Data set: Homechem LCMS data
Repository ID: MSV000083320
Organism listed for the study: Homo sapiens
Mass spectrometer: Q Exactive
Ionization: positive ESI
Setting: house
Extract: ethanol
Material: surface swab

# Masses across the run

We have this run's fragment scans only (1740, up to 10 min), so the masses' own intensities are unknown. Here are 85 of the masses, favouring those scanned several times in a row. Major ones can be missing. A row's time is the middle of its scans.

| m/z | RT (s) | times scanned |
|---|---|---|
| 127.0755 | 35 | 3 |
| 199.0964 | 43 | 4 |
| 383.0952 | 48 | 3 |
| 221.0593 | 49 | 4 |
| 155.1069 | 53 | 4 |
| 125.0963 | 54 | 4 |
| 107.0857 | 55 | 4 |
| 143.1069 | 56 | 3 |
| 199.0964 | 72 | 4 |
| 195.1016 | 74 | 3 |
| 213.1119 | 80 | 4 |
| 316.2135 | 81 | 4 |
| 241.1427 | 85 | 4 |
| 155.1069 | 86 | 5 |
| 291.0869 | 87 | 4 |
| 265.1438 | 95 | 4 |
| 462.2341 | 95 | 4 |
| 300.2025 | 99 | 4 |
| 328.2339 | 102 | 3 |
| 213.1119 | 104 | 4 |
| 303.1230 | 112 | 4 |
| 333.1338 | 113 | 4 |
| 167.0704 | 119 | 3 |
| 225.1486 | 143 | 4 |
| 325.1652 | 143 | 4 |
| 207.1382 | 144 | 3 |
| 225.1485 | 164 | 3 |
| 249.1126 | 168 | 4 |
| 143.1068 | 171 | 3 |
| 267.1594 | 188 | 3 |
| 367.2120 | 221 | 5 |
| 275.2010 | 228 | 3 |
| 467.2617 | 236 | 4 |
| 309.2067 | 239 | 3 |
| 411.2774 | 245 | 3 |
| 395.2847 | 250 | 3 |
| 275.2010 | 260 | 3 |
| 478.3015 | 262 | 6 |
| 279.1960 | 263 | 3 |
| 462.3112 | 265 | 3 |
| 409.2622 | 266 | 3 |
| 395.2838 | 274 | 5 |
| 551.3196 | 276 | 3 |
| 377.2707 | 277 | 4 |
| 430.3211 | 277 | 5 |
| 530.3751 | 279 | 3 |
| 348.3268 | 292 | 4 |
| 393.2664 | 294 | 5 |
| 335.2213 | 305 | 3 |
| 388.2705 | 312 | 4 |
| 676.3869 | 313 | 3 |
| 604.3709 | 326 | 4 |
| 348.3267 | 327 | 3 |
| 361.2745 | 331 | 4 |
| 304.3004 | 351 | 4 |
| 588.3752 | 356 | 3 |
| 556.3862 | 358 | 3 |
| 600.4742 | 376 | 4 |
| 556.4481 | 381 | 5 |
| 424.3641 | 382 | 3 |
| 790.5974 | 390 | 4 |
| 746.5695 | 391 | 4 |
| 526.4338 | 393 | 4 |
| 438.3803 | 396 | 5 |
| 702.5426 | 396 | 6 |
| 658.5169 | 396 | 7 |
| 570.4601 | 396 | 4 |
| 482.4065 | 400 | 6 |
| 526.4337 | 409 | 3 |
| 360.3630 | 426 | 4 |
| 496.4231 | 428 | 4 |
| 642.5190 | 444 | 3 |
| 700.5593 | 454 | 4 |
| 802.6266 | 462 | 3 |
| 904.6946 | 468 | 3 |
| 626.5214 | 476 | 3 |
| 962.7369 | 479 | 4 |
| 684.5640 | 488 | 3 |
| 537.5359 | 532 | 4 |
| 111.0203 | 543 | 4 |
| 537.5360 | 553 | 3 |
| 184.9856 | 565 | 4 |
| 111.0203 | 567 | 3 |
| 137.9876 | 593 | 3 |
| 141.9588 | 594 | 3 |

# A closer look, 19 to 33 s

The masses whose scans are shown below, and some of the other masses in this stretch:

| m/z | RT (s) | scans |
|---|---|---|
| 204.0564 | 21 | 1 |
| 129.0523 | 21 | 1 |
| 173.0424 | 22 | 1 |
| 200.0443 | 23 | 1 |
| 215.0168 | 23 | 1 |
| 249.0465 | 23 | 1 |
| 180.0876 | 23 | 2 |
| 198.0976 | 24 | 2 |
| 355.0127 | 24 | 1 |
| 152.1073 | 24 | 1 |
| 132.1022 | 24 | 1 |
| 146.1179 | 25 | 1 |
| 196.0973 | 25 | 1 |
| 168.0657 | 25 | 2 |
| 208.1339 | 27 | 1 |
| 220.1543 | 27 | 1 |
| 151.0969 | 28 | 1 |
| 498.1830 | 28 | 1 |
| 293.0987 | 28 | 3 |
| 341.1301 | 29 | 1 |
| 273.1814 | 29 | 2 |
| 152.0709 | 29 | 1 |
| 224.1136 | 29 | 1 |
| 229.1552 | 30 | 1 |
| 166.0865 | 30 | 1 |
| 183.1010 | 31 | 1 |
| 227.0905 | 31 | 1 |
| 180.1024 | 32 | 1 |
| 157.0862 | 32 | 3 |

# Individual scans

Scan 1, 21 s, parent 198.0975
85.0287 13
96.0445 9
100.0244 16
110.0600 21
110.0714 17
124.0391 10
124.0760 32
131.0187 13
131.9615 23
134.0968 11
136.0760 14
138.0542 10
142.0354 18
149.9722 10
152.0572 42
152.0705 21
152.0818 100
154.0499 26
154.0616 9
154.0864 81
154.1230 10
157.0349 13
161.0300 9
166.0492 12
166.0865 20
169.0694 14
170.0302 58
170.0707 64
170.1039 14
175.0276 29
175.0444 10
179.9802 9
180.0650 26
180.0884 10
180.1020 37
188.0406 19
Tentative composition C6H16NO6+. A better scan would help confirm this.

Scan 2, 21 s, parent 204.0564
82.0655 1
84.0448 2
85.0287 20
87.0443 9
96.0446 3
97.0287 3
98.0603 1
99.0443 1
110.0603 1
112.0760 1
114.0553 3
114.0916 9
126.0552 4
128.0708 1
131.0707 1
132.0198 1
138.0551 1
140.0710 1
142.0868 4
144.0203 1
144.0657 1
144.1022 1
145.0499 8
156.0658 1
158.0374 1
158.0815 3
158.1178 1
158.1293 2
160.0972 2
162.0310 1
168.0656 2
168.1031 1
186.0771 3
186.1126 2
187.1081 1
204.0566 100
Low-mass fragments fit 158.0815 C7H12NO3+, 156.0658 C7H10NO3+, 144.0657 C6H10NO3+, 142.0868 C7H12NO2+, 140.0710 C7H10NO2+, 131.0707 C6H11O3+, 128.0708 C6H10NO2+, 126.0552 C6H8NO2+.

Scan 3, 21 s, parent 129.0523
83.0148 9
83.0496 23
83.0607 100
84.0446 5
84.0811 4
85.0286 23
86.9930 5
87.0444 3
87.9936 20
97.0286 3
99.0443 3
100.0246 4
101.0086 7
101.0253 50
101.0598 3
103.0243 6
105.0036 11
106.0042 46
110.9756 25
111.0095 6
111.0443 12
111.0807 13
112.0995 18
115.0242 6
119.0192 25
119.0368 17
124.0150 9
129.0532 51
Low-mass fragments fit 85.0286 C4H5O2+, 83.0607 C4H7N2+.

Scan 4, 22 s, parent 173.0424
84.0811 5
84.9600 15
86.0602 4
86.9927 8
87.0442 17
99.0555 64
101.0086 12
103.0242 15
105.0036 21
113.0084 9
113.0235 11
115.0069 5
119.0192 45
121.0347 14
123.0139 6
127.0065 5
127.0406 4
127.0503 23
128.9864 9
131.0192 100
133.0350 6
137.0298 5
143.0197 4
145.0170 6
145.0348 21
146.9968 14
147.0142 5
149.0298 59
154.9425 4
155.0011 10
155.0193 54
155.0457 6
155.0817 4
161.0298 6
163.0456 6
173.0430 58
Low-mass fragments fit 127.0503 C5H7N2O2+, 99.0555 C4H7N2O+, 87.0442 C4H7O2+.

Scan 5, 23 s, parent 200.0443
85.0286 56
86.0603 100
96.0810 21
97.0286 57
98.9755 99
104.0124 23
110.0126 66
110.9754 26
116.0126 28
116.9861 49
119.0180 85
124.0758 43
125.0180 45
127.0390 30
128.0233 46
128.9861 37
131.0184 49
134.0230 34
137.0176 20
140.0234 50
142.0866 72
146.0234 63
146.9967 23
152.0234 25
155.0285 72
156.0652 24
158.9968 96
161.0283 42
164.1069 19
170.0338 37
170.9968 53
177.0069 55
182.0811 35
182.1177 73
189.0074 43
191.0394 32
Neutral losses: CH2O to 170.0338, C2H4O2 to 140.0234. Low-mass fragments fit 127.0390 C6H7O3+, 97.0286 C5H5O2+.

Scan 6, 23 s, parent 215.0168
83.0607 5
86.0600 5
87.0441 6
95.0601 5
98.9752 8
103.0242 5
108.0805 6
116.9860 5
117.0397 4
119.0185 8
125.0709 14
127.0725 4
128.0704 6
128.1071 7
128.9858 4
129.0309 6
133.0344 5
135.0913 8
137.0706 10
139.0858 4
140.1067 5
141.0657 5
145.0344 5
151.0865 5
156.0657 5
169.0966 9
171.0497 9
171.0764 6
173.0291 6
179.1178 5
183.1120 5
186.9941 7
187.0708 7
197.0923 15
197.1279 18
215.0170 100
Tentative composition C6H8NaO7+. A better scan would help confirm this.

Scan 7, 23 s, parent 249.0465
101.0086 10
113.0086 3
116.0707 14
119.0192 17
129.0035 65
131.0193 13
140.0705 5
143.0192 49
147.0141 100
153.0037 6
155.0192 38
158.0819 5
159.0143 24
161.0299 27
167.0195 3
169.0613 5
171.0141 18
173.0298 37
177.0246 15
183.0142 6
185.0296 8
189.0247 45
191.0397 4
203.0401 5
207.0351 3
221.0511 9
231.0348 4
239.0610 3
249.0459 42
Neutral losses: C2H4O2 to 189.0247.

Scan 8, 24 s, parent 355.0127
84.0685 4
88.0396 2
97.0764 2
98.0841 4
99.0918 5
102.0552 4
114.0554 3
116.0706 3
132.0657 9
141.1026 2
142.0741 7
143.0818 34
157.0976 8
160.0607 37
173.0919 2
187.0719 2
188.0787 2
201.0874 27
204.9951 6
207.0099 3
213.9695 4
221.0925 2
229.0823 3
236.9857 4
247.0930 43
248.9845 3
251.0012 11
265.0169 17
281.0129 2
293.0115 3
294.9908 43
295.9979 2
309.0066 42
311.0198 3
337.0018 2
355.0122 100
Neutral losses: CH2O2 to 309.0066, C2H4O2 to 294.9908. Low-mass fragments fit 143.0818 C6H11N2O2+, 141.1026 C7H13N2O+, 132.0657 C5H10NO3+, 116.0706 C5H10NO2+, 114.0554 C5H8NO2+, 102.0552 C4H8NO2+, 99.0918 C5H11N2+.

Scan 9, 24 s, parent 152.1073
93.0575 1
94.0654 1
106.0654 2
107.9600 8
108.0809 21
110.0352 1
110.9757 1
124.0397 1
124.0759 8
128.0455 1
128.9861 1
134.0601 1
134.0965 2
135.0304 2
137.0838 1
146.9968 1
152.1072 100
C9H14NO+; most likely C9H13NO as [M+H]+. No structure assigned.
Annotated peaks: 152.1072 C9H14NO+ (precursor); 134.0965 C9H12N+ loss of H2O; 124.0759 C7H10NO+ loss of C2H4; 108.0809 C7H10N+ loss of C2H4O; 106.0654 C7H8N+ loss of C2H6O

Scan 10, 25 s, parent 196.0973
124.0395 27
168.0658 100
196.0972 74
C10H14NO3+; most likely C10H14NO3 as [M]+. No structure assigned.
Possible structures for C10H14NO3 [M]+ (probability): CCOC(=O)c1ccc[n+](CCO)c1 (in silico) 0.17; CCOC(=O)c1cc[n+](CCO)cc1 (in silico) 0.04; other 0.79
Annotated peaks: 196.0972 C10H14NO3+ (precursor); 168.0658 C8H10NO3+ loss of C2H4; 124.0395 C6H6NO2+ loss of C4H8O

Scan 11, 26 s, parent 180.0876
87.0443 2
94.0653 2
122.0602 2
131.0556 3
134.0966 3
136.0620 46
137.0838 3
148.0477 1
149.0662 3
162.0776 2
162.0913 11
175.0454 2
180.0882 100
Tentative composition C7H10N5O+.
Possible structures for C7H9N5O [M+H]+ (probability): 2-(6-aminopurin-9-yl)ethanol, Nc1ncnc2c1ncn2CCO 0.29; 2-(6-imino-7H-purin-1-yl)ethanol, N=c1c2[nH]cnc2ncn1CCO 0.11; other 0.60
Annotated peaks: 180.0882 C7H10N5O+ (precursor); 162.0776 C7H8N5+ loss of H2O; 136.0620 C5H6N5+ loss of C2H4O

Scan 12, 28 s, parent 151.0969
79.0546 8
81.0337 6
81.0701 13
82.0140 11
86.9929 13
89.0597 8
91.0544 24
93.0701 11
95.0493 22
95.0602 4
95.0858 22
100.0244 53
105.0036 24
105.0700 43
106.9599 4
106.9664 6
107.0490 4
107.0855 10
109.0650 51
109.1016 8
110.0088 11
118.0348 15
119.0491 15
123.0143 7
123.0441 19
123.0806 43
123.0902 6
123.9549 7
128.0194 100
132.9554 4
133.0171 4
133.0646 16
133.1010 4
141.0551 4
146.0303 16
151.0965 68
Tentative composition C6H15O4+. Some main peaks are unassigned, so the spectrum may be mixed.

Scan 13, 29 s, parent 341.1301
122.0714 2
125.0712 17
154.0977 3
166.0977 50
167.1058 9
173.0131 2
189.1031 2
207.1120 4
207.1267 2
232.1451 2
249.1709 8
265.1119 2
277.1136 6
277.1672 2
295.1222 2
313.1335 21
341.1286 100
Neutral losses: CH2O2 + H2O to 277.1136. Low-mass fragments fit 125.0712 C6H9N2O+.

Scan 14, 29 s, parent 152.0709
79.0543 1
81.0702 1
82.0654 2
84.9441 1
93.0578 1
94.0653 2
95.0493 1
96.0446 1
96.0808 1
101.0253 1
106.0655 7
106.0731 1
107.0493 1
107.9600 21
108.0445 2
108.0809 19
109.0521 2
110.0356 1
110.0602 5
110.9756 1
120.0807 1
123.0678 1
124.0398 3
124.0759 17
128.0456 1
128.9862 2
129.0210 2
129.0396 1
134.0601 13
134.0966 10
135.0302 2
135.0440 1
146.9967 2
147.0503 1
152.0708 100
Composition C8H10NO2+; not identified further.
Possible structures for C8H9NO2 [M+H]+ (probability): Acetaminophen, CC(=O)Nc1ccc(O)cc1 0.36; other 0.64
Annotated peaks: 152.0708 C8H10NO2+ (precursor); 135.0440 C8H7O2+ loss of NH3; 134.0601 C8H8NO+ loss of H2O; 124.0759 C7H10NO+ loss of CO; 124.0398 C6H6NO2+ loss of C2H4; 110.0602 C6H8NO+ loss of C2H2O; 108.0809 C7H10N+ loss of CO2; 108.0445 C6H6NO+ loss of C2H4O; 106.0655 C7H8N+ loss of CH2O2; 96.0808 C6H10N+ loss of C2O2; 96.0446 C5H6NO+ loss of C3H4O; 95.0493 C6H7O+ loss of C2H3NO; 94.0653 C6H8N+ loss of C2H2O2; 82.0654 C5H8N+ loss of C3H2O2; 81.0702 C6H9+ loss of C2HNO2; 79.0543 C6H7+ loss of C2H3NO2

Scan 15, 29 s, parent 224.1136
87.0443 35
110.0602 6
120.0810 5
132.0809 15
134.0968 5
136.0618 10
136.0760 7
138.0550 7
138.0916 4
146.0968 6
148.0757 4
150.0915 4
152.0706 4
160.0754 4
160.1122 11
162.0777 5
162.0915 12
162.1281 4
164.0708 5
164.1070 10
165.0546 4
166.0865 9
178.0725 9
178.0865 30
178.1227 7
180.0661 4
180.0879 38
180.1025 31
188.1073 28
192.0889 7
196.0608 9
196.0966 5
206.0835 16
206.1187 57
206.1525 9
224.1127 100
Composition C8H18NO6+; not identified further. A better scan would help confirm this.

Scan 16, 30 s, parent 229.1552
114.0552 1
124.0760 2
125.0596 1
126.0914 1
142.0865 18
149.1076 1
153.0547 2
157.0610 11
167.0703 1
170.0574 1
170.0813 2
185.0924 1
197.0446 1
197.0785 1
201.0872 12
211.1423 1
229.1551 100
Tentative composition C11H21N2O3+.
Annotated peaks: 229.1551 C11H21N2O3+ (precursor); 170.0813 C8H12NO3+ loss of C3H9N; 157.0610 C6H9N2O3+ loss of C5H12; 142.0865 C7H12NO2+ loss of C4H9NO; 125.0596 C7H9O2+; 124.0760 C7H10NO+; 114.0552 C5H8NO2+

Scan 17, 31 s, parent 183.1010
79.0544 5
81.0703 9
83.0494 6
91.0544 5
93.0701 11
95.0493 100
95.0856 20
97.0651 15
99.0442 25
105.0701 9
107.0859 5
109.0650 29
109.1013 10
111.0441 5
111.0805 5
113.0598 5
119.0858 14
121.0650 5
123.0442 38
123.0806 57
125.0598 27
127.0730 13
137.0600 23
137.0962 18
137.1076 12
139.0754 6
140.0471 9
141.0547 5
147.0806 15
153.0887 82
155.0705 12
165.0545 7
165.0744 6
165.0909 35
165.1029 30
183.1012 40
C10H15O3+; most likely C10H14O3 as [M+H]+. No structure assigned.
Annotated peaks: 183.1012 C10H15O3+ (precursor); 165.0909 C10H13O2+ loss of H2O; 155.0705 C8H11O3+ loss of C2H4; 147.0806 C10H11O+ loss of 2 H2O; 141.0547 C7H9O3+ loss of C3H6; 139.0754 C8H11O2+ loss of C2H4O; 137.0962 C9H13O+ loss of CH2O2; 137.0600 C8H9O2+ loss of C2H6O; 125.0598 C7H9O2+ loss of C3H6O; 123.0442 C7H7O2+ loss of C3H8O; 121.0650 C8H9O+ loss of C2H6O2; 119.0858 C9H11+ loss of CH2O2 + H2O; 113.0598 C6H9O2+ loss of C4H6O; 111.0805 C7H11O+ loss of C3H4O2; 111.0441 C6H7O2+ loss of C4H8O; 109.1013 C8H13+ loss of C2H2O3; 109.0650 C7H9O+ loss of C3H6O2; 107.0859 C8H11+ loss of C2H4O3; 105.0701 C8H9+ loss of C2H6O3; 99.0442 C5H7O2+ loss of C5H8O; 97.0651 C6H9O+ loss of C4H6O2; 95.0856 C7H11+ loss of C3H4O3; 95.0493 C6H7O+ loss of C4H8O2; 93.0701 C7H9+ loss of C3H6O3; 91.0544 C7H7+ loss of C3H8O3; 83.0494 C5H7O+; 81.0703 C6H9+; 79.0544 C6H7+

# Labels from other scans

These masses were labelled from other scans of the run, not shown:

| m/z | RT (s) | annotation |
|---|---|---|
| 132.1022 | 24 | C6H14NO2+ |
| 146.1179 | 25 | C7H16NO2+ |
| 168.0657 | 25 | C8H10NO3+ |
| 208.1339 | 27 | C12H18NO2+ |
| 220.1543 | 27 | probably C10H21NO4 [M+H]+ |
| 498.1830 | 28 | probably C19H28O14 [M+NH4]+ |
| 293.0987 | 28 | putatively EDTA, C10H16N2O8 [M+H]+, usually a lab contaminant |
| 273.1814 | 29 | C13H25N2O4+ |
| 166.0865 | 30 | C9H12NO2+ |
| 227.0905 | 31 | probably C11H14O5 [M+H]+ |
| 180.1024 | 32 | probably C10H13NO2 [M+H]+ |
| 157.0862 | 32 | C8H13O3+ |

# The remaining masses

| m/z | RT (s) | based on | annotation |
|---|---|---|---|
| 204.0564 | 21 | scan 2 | unknown |
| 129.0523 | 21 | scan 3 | unknown |
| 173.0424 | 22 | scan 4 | unknown |
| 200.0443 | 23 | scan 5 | unknown |
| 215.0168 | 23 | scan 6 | tentatively C6H8NaO7+ |
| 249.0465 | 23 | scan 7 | unknown |
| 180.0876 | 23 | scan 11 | tentatively C7H10N5O+ |
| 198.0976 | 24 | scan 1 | tentatively C6H16NO6+ |
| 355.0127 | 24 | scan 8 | unknown |
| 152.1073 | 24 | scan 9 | probably C9H13NO [M+H]+ |
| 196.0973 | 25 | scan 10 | probably C10H14NO3 [M]+ |
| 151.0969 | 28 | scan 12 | tentatively C6H15O4+ (the spectrum may be mixed) |
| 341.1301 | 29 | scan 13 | unknown |
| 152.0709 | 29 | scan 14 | C8H10NO2+ |
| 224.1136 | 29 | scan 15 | probably C8H18NO6+ |
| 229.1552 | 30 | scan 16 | tentatively C11H21N2O3+ |
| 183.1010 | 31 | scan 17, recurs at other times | probably C10H14O3 [M+H]+ (perhaps background, or a peak's tail) |